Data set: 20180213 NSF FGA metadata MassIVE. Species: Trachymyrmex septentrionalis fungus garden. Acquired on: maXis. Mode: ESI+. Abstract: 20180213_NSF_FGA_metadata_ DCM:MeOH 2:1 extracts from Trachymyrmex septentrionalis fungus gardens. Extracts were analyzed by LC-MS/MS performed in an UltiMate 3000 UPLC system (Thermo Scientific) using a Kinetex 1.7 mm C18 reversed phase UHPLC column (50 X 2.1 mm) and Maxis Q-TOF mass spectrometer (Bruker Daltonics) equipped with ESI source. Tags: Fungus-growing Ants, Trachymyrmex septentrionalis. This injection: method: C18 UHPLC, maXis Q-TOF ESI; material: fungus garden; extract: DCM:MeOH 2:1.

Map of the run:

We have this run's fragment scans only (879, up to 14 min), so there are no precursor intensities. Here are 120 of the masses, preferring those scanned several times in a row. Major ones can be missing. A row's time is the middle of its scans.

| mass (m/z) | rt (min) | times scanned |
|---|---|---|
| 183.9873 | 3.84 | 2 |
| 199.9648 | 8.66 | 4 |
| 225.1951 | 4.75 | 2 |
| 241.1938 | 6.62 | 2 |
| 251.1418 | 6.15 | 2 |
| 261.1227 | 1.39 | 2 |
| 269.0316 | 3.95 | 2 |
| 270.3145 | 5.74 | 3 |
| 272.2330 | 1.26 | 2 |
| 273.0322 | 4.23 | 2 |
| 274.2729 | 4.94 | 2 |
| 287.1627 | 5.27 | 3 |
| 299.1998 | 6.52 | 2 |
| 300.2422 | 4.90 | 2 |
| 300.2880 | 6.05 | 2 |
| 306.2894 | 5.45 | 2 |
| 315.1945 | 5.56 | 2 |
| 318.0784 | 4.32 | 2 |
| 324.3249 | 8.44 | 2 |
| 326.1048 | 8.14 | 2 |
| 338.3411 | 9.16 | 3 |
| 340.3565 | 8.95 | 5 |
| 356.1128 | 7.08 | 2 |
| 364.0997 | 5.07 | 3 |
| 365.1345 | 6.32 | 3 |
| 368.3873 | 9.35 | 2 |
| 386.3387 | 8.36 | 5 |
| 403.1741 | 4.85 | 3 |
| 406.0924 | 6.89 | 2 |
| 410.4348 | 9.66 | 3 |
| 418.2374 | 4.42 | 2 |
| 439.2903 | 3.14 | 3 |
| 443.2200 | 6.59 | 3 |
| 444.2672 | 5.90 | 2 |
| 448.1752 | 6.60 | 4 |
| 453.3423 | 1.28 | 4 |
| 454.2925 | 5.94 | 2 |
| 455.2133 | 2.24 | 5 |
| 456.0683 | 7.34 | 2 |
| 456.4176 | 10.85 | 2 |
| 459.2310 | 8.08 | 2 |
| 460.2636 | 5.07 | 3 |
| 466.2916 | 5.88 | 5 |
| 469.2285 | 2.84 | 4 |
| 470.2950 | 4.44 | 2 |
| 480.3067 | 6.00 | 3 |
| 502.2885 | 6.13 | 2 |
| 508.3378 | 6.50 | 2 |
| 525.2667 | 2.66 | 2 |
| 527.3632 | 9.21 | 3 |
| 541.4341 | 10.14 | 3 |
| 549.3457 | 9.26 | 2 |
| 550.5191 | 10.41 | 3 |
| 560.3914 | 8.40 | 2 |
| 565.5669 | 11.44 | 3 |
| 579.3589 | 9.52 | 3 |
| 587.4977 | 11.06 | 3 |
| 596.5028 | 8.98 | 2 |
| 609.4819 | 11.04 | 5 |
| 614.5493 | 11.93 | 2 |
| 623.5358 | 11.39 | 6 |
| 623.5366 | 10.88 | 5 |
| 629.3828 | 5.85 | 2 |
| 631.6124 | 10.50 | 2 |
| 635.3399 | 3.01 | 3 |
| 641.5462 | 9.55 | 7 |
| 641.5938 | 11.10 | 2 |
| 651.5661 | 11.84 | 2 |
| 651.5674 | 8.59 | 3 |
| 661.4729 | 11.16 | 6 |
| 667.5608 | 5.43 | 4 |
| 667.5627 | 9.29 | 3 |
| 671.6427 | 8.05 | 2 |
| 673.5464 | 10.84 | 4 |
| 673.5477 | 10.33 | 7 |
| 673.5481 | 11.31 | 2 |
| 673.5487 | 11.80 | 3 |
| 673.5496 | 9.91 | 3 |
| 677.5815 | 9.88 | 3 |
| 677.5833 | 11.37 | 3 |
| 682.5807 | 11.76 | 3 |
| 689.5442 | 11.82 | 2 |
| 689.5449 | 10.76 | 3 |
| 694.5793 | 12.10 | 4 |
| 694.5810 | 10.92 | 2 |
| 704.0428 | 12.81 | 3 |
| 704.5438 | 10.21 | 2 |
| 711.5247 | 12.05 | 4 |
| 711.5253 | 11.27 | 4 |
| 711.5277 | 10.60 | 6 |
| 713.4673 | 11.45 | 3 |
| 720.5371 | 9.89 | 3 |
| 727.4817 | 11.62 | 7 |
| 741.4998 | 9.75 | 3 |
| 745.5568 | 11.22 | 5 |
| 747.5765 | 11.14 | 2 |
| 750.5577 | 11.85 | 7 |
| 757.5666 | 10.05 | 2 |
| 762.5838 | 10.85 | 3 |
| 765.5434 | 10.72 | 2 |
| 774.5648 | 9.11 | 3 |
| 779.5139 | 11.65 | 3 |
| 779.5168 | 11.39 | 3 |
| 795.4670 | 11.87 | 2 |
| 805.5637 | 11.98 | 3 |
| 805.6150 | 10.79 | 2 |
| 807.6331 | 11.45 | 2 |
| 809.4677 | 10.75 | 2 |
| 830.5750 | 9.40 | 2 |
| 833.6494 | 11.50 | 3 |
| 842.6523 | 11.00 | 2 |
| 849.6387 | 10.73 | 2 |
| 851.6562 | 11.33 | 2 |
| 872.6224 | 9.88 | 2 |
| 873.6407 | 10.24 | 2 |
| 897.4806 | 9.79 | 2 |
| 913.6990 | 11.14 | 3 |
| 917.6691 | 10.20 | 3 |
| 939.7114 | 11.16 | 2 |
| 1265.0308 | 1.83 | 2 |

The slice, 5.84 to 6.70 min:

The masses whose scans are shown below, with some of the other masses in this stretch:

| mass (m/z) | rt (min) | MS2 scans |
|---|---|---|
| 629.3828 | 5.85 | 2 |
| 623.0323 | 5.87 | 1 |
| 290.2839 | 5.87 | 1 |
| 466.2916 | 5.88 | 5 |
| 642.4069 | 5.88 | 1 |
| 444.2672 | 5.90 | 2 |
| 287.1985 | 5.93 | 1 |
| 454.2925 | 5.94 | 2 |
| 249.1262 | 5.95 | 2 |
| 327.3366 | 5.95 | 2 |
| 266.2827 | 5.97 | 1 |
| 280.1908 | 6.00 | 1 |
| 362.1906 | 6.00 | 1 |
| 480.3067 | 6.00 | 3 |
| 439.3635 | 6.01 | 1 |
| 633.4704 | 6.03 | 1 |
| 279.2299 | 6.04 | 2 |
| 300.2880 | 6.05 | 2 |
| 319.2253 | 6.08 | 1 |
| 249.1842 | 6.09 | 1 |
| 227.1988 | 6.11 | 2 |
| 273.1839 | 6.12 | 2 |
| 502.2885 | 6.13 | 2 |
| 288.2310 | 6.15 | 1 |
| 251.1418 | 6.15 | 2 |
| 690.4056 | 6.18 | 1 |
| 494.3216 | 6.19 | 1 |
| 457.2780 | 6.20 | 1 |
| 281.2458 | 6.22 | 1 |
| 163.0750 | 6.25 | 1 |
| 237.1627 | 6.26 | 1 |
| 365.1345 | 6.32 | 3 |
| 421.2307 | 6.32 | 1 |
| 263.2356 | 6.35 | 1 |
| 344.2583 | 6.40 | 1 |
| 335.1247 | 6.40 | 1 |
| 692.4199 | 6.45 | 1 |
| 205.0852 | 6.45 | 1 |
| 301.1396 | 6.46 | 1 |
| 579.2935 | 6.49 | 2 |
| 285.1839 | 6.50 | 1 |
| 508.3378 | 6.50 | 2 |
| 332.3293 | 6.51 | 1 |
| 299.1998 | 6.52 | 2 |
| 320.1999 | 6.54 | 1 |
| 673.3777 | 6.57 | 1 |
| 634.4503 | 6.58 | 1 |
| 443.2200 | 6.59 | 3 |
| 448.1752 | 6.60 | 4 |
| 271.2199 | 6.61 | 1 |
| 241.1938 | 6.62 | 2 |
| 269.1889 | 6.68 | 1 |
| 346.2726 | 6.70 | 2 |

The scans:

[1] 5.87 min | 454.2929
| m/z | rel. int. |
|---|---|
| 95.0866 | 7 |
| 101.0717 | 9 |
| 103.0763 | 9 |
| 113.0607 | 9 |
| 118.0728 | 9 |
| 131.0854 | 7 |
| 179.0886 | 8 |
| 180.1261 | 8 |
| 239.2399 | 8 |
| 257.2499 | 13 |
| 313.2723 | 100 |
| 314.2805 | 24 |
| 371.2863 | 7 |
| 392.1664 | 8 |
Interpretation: LPE 16:0, C21H44NO7P, [M+H]+; lysophosphatidylethanolamine by its class-specific fragments. Branching and the place of the chain on the backbone are not determined.
Annotated peaks:
  313.2723 C19H37O3+
  131.0854 C10H11+
  113.0607 C6H9O2+
  103.0763 C5H11O2+
  95.0866 C7H11+

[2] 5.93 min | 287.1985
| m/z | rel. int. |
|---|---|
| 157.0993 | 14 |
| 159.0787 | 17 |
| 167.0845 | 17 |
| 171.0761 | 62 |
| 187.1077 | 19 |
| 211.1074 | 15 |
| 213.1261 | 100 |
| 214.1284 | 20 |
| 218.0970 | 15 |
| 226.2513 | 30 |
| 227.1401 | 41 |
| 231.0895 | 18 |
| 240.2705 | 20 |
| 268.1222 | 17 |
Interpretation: Ion formula probably C19H27O2+. Some main peaks are unassigned, so the spectrum may be mixed.

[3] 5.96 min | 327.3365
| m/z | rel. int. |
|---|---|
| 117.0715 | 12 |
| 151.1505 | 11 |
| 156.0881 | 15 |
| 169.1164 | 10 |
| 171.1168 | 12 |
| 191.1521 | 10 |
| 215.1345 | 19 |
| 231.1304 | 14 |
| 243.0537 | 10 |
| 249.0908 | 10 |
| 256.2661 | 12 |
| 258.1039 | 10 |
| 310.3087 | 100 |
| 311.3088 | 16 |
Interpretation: Likely formula C20H42N2O ([M+H]+, ion C20H43N2O+).

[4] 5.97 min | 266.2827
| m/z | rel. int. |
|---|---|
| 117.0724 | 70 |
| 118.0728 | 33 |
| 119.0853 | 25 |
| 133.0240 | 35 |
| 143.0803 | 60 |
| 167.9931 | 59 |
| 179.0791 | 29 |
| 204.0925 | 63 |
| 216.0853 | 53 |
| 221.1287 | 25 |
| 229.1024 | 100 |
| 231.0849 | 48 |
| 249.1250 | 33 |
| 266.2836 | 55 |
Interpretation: No confident match or formula.

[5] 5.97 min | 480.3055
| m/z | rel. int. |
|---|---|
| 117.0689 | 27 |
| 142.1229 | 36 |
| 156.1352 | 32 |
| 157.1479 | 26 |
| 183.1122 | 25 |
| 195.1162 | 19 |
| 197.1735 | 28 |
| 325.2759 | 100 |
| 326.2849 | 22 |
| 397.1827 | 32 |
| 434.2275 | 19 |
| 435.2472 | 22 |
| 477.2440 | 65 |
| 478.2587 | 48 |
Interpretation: Ion formula C23H47NO7P+; adduct and structure open. This scan alone may not settle the call.

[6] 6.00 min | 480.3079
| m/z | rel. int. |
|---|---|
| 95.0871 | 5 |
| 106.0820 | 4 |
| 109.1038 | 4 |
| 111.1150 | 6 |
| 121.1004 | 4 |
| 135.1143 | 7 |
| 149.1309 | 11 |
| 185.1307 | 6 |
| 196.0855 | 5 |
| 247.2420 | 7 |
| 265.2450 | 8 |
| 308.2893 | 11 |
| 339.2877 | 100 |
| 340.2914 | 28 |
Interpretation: Fragments are those of a lysophosphatidylethanolamine. Mass fits LPE 18:1, C23H46NO7P, as [M+H]+. Double-bond position and branching are not determined.
Annotated peaks:
  339.2877 C21H39O3+
  247.2420 C18H31+
  185.1307 C14H17+
  149.1309 C11H17+
  121.1004 C9H13+

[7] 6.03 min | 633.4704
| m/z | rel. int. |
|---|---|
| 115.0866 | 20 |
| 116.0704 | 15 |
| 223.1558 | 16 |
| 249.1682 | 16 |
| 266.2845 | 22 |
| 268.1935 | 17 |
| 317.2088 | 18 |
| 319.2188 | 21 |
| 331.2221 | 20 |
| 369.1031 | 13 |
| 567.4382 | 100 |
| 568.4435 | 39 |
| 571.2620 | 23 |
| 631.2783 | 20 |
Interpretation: Fragments with one fitting formula: 116.0704 C5H10NO2+, 115.0866 C5H11N2O+.

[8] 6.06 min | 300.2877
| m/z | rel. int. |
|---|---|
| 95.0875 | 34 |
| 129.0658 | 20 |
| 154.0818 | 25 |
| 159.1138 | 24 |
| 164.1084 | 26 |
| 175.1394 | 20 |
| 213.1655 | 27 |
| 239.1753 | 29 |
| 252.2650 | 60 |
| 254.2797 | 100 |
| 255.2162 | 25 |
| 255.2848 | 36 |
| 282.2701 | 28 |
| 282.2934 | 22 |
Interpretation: Ion formula C18H38NO2+; adduct and structure open. This scan alone may not settle the call. Some main peaks are unassigned, so the spectrum may be mixed.

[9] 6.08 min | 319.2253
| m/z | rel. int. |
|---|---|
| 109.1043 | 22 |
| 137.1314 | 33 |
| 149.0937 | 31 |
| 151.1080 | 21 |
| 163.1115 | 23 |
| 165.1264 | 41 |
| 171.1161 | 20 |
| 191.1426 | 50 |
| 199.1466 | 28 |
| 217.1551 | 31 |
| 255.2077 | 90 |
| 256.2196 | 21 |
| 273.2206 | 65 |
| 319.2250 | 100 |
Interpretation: Likely formula C20H30O3 ([M+H]+, ion C20H31O3+).

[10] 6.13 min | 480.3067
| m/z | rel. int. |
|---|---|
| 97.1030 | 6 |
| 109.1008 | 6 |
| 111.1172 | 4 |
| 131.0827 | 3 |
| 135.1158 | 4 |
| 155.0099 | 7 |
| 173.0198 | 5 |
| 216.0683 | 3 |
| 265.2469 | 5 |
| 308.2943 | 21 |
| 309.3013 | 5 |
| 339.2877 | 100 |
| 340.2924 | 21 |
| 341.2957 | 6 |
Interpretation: Level 3: LPE 18:1 | C23H46NO7P | [M+H]+.
Annotated peaks:
  339.2877 C21H39O3+
  308.2943 C20H38NO+
  173.0198 C3H10O6P+
  155.0099 C3H8O5P+
  111.1172 C8H15+
  109.1008 C8H13+

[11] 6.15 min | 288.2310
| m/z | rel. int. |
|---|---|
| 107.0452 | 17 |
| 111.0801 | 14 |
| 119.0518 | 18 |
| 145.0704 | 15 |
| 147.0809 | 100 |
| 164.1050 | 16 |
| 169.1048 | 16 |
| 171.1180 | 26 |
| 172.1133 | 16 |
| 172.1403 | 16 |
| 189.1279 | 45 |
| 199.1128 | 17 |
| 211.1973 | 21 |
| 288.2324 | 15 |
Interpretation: Ion formula probably C19H30NO+. Some main peaks are unassigned, so the spectrum may be mixed.

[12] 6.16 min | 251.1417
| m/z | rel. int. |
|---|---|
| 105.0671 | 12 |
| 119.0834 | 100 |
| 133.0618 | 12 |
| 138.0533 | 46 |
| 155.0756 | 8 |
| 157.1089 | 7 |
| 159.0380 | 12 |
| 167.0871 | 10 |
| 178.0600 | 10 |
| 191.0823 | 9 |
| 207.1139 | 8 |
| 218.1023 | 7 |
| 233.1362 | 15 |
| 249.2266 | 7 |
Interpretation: Ion formula probably C18H19O+. This scan alone may not settle the call. Some main peaks are unassigned, so the spectrum may be mixed.

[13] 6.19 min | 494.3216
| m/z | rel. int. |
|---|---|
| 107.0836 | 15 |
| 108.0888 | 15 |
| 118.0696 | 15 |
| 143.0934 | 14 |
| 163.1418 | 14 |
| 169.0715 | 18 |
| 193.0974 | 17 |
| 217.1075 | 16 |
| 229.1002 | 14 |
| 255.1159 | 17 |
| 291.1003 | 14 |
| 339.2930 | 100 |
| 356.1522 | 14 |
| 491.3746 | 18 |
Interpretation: No annotation.

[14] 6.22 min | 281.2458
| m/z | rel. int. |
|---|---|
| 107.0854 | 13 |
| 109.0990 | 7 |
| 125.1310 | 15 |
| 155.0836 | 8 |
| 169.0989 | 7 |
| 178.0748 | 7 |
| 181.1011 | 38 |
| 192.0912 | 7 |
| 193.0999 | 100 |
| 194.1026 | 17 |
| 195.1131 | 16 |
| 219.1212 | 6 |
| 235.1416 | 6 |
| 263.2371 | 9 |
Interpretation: Fragments with one fitting formula: 125.1310 C9H17+, 107.0854 C8H11+.

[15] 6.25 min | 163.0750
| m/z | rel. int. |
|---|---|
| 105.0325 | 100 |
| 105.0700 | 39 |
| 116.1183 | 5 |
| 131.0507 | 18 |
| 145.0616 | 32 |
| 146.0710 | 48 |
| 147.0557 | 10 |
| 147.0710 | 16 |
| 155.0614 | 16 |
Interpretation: Likely Benzoylacetone, CC(=O)CC(=O)c1ccccc1 (C10H10O2, [M+H]+).
Candidates for C10H10O2 [M+H]+, with the chance of each:
  Benzoylacetone, CC(=O)CC(=O)c1ccccc1, p=0.73
  not listed, p=0.27
Annotated peaks:
  105.0700 C8H9+ (C2H2O2 lost)
  105.0325 C7H5O+ benzoyl

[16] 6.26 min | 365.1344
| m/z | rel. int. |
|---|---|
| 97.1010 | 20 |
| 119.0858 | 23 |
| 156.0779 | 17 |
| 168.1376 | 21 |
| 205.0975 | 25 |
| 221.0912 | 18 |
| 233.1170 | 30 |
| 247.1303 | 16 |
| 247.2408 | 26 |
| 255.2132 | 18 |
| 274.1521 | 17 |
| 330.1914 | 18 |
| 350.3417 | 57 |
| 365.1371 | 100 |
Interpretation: Ion formula C20H22NaO5+; adduct and structure open. This ion alone may not settle the call.

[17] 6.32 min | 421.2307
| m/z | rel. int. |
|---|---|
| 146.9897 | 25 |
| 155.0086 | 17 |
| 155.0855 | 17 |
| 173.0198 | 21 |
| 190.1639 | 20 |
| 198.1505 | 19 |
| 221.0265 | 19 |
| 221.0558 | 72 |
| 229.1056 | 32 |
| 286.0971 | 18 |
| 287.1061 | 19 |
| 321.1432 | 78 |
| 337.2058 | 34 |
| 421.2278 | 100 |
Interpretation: [M+Na]+ of C18H39O7P; best candidate, uncertain: Tri(butoxyethyl)phosphate, CCCCOCCOP(=O)(OCCOCCCC)OCCOCCCC.

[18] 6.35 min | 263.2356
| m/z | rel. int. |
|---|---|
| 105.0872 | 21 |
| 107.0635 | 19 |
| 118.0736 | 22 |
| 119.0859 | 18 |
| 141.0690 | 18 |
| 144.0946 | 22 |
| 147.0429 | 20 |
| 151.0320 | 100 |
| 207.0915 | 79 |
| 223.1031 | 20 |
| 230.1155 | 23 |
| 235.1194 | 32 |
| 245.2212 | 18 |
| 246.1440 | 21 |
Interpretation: Fragments with one fitting formula: 119.0859 C9H11+.

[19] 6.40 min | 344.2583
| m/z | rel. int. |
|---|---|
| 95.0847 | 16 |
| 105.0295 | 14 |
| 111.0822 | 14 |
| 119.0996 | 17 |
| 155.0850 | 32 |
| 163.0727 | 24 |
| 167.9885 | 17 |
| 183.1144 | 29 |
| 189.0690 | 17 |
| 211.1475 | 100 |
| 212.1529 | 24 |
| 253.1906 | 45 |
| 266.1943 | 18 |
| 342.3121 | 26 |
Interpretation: Ion formula probably C22H34NO2+. Some main peaks are unassigned, so the spectrum may be mixed.

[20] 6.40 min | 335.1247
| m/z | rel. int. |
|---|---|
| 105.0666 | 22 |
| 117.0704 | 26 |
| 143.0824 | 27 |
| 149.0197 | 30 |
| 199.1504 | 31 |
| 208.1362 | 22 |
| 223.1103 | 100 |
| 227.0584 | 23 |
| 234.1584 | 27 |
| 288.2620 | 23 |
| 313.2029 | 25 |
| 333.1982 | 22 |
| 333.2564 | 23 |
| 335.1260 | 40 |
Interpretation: Ion formula probably C19H20NaO4+. Some main peaks are unassigned, so the spectrum may be mixed.

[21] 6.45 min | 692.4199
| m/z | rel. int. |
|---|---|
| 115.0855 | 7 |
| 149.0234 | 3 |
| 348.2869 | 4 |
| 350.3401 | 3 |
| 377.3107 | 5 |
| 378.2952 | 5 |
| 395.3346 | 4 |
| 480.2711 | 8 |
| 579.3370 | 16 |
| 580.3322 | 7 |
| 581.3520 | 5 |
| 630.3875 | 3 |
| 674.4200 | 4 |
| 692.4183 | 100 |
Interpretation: Ion formula probably C33H59N5NaO9+. This ion alone may not settle the call.
Annotated peaks:
  692.4183 C33H59N5NaO9+ (precursor)
  480.2711 C24H38N3O7+
  149.0234 C8H5O3+
  115.0855 C5H11N2O+

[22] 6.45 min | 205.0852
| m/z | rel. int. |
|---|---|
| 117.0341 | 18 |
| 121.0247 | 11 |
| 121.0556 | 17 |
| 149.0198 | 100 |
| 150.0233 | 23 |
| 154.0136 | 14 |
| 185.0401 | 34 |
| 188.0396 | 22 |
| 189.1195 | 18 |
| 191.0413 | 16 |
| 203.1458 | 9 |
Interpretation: Likely formula C12H12O3 ([M+H]+, ion C12H13O3+). Some main peaks are unassigned, so the spectrum may be mixed.

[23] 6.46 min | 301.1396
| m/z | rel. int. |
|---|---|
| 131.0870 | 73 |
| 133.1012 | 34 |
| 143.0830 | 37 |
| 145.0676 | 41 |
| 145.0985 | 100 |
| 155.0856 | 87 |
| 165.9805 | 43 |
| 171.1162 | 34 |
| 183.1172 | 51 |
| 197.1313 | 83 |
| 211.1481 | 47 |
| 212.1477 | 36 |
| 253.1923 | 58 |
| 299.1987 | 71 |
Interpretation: Ion formula probably C16H22NaO4+.

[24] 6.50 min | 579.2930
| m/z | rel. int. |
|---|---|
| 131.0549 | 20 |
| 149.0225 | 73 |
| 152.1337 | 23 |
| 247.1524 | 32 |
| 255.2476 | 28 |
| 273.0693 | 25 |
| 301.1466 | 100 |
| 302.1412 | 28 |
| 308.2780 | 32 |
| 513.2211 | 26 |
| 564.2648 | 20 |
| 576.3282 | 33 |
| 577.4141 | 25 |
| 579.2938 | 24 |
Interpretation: Unknown.

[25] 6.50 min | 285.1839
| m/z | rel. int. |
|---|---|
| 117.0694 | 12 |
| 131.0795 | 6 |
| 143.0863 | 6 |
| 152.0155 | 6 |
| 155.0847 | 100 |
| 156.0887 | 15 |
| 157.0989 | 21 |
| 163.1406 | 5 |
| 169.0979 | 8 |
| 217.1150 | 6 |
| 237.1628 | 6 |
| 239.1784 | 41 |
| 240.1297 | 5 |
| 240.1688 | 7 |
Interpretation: Likely formula C19H24O2 ([M+H]+, ion C19H25O2+).
Annotated peaks:
  239.1784 C18H23+ (CH2O2 lost)
  237.1628 C18H21+ (CH4O2 lost)
  155.0847 C12H11+
  143.0863 C11H11+
  117.0694 C9H9+

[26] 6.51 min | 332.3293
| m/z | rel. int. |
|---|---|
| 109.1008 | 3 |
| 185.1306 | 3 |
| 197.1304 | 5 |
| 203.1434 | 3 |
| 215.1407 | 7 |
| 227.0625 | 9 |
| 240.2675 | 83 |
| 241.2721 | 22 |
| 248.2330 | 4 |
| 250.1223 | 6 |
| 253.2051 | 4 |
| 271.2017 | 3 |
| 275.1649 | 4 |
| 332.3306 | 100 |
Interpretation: [M]+ of C23H42N; a weak lead is Benzyl-dimethyl-tetradecylammonium, CCCCCCCCCCCCCC[N+](C)(C)Cc1ccccc1 or something close to it. Likely class: Benzene and substituted derivatives.
Annotated peaks:
  332.3306 C23H42N+ (precursor)
  240.2675 C16H34N+ (C7H8 lost)

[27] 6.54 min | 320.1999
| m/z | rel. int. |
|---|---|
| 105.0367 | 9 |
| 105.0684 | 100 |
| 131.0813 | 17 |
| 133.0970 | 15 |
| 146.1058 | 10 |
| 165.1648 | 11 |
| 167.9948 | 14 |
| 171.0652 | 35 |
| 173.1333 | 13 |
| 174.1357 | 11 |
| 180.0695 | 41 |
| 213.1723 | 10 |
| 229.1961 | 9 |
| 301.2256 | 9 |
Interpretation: Fragments with one fitting formula: 165.1648 C12H21+.

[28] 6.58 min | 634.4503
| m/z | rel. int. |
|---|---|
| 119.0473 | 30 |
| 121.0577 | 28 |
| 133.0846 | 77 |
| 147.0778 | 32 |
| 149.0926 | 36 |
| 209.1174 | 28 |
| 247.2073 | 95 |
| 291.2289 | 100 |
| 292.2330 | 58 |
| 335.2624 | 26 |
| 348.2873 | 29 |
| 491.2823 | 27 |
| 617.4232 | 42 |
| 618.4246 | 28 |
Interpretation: Ion formula C33H64NO10+; adduct and structure open.

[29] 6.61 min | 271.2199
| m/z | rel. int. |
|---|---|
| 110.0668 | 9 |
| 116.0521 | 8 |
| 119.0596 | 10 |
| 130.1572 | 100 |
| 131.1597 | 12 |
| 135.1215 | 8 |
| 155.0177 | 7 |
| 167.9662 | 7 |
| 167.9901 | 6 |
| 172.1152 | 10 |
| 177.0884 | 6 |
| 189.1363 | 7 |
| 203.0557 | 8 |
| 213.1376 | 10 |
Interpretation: Likely formula C15H30N2S ([M+H]+, ion C15H31N2S+). Some main peaks are unassigned, so the spectrum may be mixed.

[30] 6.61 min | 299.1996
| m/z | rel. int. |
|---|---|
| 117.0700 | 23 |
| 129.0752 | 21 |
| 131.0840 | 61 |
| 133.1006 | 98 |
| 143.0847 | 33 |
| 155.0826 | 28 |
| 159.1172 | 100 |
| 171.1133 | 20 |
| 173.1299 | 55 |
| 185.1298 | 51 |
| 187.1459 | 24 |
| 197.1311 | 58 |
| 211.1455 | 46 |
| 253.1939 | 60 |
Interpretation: Ion formula C20H27O2+; adduct and structure open. Likely class: Prenol lipids.
Candidates for C20H28O3 [M+H-H2O]+, with the chance of each:
  CC(C)c1ccc2c(c1)C(O)CC1C(C)(C(=O)O)CCCC21C, p=0.25
  not listed, p=0.75
Annotated peaks:
  253.1939 C19H25+ (CH2O2 lost)
  197.1311 C15H17+
  159.1172 C12H15+
  143.0847 C11H11+
  133.1006 C10H13+
  131.0840 C10H11+
  117.0700 C9H9+

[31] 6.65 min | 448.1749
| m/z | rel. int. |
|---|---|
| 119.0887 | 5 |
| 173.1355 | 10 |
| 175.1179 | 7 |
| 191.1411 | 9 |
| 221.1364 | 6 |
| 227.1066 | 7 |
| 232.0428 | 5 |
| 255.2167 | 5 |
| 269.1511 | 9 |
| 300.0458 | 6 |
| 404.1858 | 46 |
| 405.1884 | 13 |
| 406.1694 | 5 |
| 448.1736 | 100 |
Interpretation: Losses from the precursor: CO2 to 404.1858.

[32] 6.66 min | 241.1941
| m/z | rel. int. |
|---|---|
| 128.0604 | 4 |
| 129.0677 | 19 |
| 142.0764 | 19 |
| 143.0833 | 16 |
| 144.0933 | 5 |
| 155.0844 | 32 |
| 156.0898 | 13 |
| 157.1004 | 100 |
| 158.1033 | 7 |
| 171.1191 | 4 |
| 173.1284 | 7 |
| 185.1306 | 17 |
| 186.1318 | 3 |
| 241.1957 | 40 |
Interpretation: Ranked ion formulas (unconfirmed): C18H25+, score 0.81. Assuming C18H25+: peaks explained: 185.1306 C14H17+, 157.1004 C12H13+, 155.0844 C12H11+. Losses from the precursor: C4H8 to 185.1306.

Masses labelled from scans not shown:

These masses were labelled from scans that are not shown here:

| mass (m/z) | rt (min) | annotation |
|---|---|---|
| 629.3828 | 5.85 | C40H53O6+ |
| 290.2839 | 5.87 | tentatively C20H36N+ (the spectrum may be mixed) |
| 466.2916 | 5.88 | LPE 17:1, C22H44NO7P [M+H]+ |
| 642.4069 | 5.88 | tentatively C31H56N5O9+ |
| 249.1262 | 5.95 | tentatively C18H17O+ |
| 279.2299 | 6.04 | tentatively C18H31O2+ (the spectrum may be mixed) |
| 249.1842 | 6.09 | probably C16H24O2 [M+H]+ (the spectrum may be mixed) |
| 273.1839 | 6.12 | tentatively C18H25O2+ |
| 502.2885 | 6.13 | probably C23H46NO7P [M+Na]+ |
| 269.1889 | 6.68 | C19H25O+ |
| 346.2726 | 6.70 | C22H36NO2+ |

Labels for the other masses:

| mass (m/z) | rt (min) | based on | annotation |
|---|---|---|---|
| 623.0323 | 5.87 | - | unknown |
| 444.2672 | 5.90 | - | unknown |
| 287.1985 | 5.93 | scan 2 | tentatively C19H27O2+ (the spectrum may be mixed) |
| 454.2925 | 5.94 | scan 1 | LPE 16:0, C21H44NO7P [M+H]+ |
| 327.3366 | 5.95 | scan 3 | probably C20H42N2O [M+H]+ |
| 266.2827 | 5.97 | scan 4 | unknown |
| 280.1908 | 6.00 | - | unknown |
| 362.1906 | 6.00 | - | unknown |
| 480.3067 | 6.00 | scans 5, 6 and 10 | LPE 18:1, C23H46NO7P [M+H]+ |
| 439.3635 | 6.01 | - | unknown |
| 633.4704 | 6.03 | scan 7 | unknown |
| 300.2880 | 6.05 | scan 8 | probably C18H38NO2+ (the spectrum may be mixed) |
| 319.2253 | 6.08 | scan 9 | probably C20H30O3 [M+H]+ |
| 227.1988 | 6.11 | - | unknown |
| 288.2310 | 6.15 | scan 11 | tentatively C19H30NO+ (the spectrum may be mixed) |
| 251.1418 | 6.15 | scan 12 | tentatively C18H19O+ (the spectrum may be mixed) |
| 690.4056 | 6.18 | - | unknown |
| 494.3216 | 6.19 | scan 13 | unknown |
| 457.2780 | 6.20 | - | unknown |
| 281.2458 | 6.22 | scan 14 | unknown |
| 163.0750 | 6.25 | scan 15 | likely Benzoylacetone, C10H10O2 [M+H]+ |
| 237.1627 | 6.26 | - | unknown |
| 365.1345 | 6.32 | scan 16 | probably C20H22NaO5+ |
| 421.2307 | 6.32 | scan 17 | tentatively Tri(butoxyethyl)phosphate, C18H39O7P [M+Na]+, usually a lab contaminant |
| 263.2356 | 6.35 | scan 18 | unknown |
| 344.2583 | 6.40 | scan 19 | tentatively C22H34NO2+ (the spectrum may be mixed) |
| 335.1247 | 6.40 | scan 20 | tentatively C19H20NaO4+ (the spectrum may be mixed) |
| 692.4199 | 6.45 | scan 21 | tentatively C33H59N5NaO9+ |
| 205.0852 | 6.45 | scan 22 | probably C12H12O3 [M+H]+ (the spectrum may be mixed) |
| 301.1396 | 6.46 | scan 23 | tentatively C16H22NaO4+ |
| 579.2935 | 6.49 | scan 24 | unknown |
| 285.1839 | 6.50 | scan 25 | probably C19H24O2 [M+H]+ |
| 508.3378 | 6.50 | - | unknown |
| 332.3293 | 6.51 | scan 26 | tentatively Benzyl-dimethyl-tetradecylammonium or an isomer, C23H42N [M]+, usually a lab contaminant |
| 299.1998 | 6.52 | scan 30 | C20H27O2+ |
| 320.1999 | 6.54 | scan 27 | unknown |
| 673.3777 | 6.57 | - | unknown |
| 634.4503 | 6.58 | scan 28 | probably C33H64NO10+ |
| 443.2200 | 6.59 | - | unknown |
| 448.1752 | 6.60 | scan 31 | unknown |
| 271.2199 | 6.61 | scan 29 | probably C15H30N2S [M+H]+ (the spectrum may be mixed) |
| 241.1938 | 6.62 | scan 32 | unknown |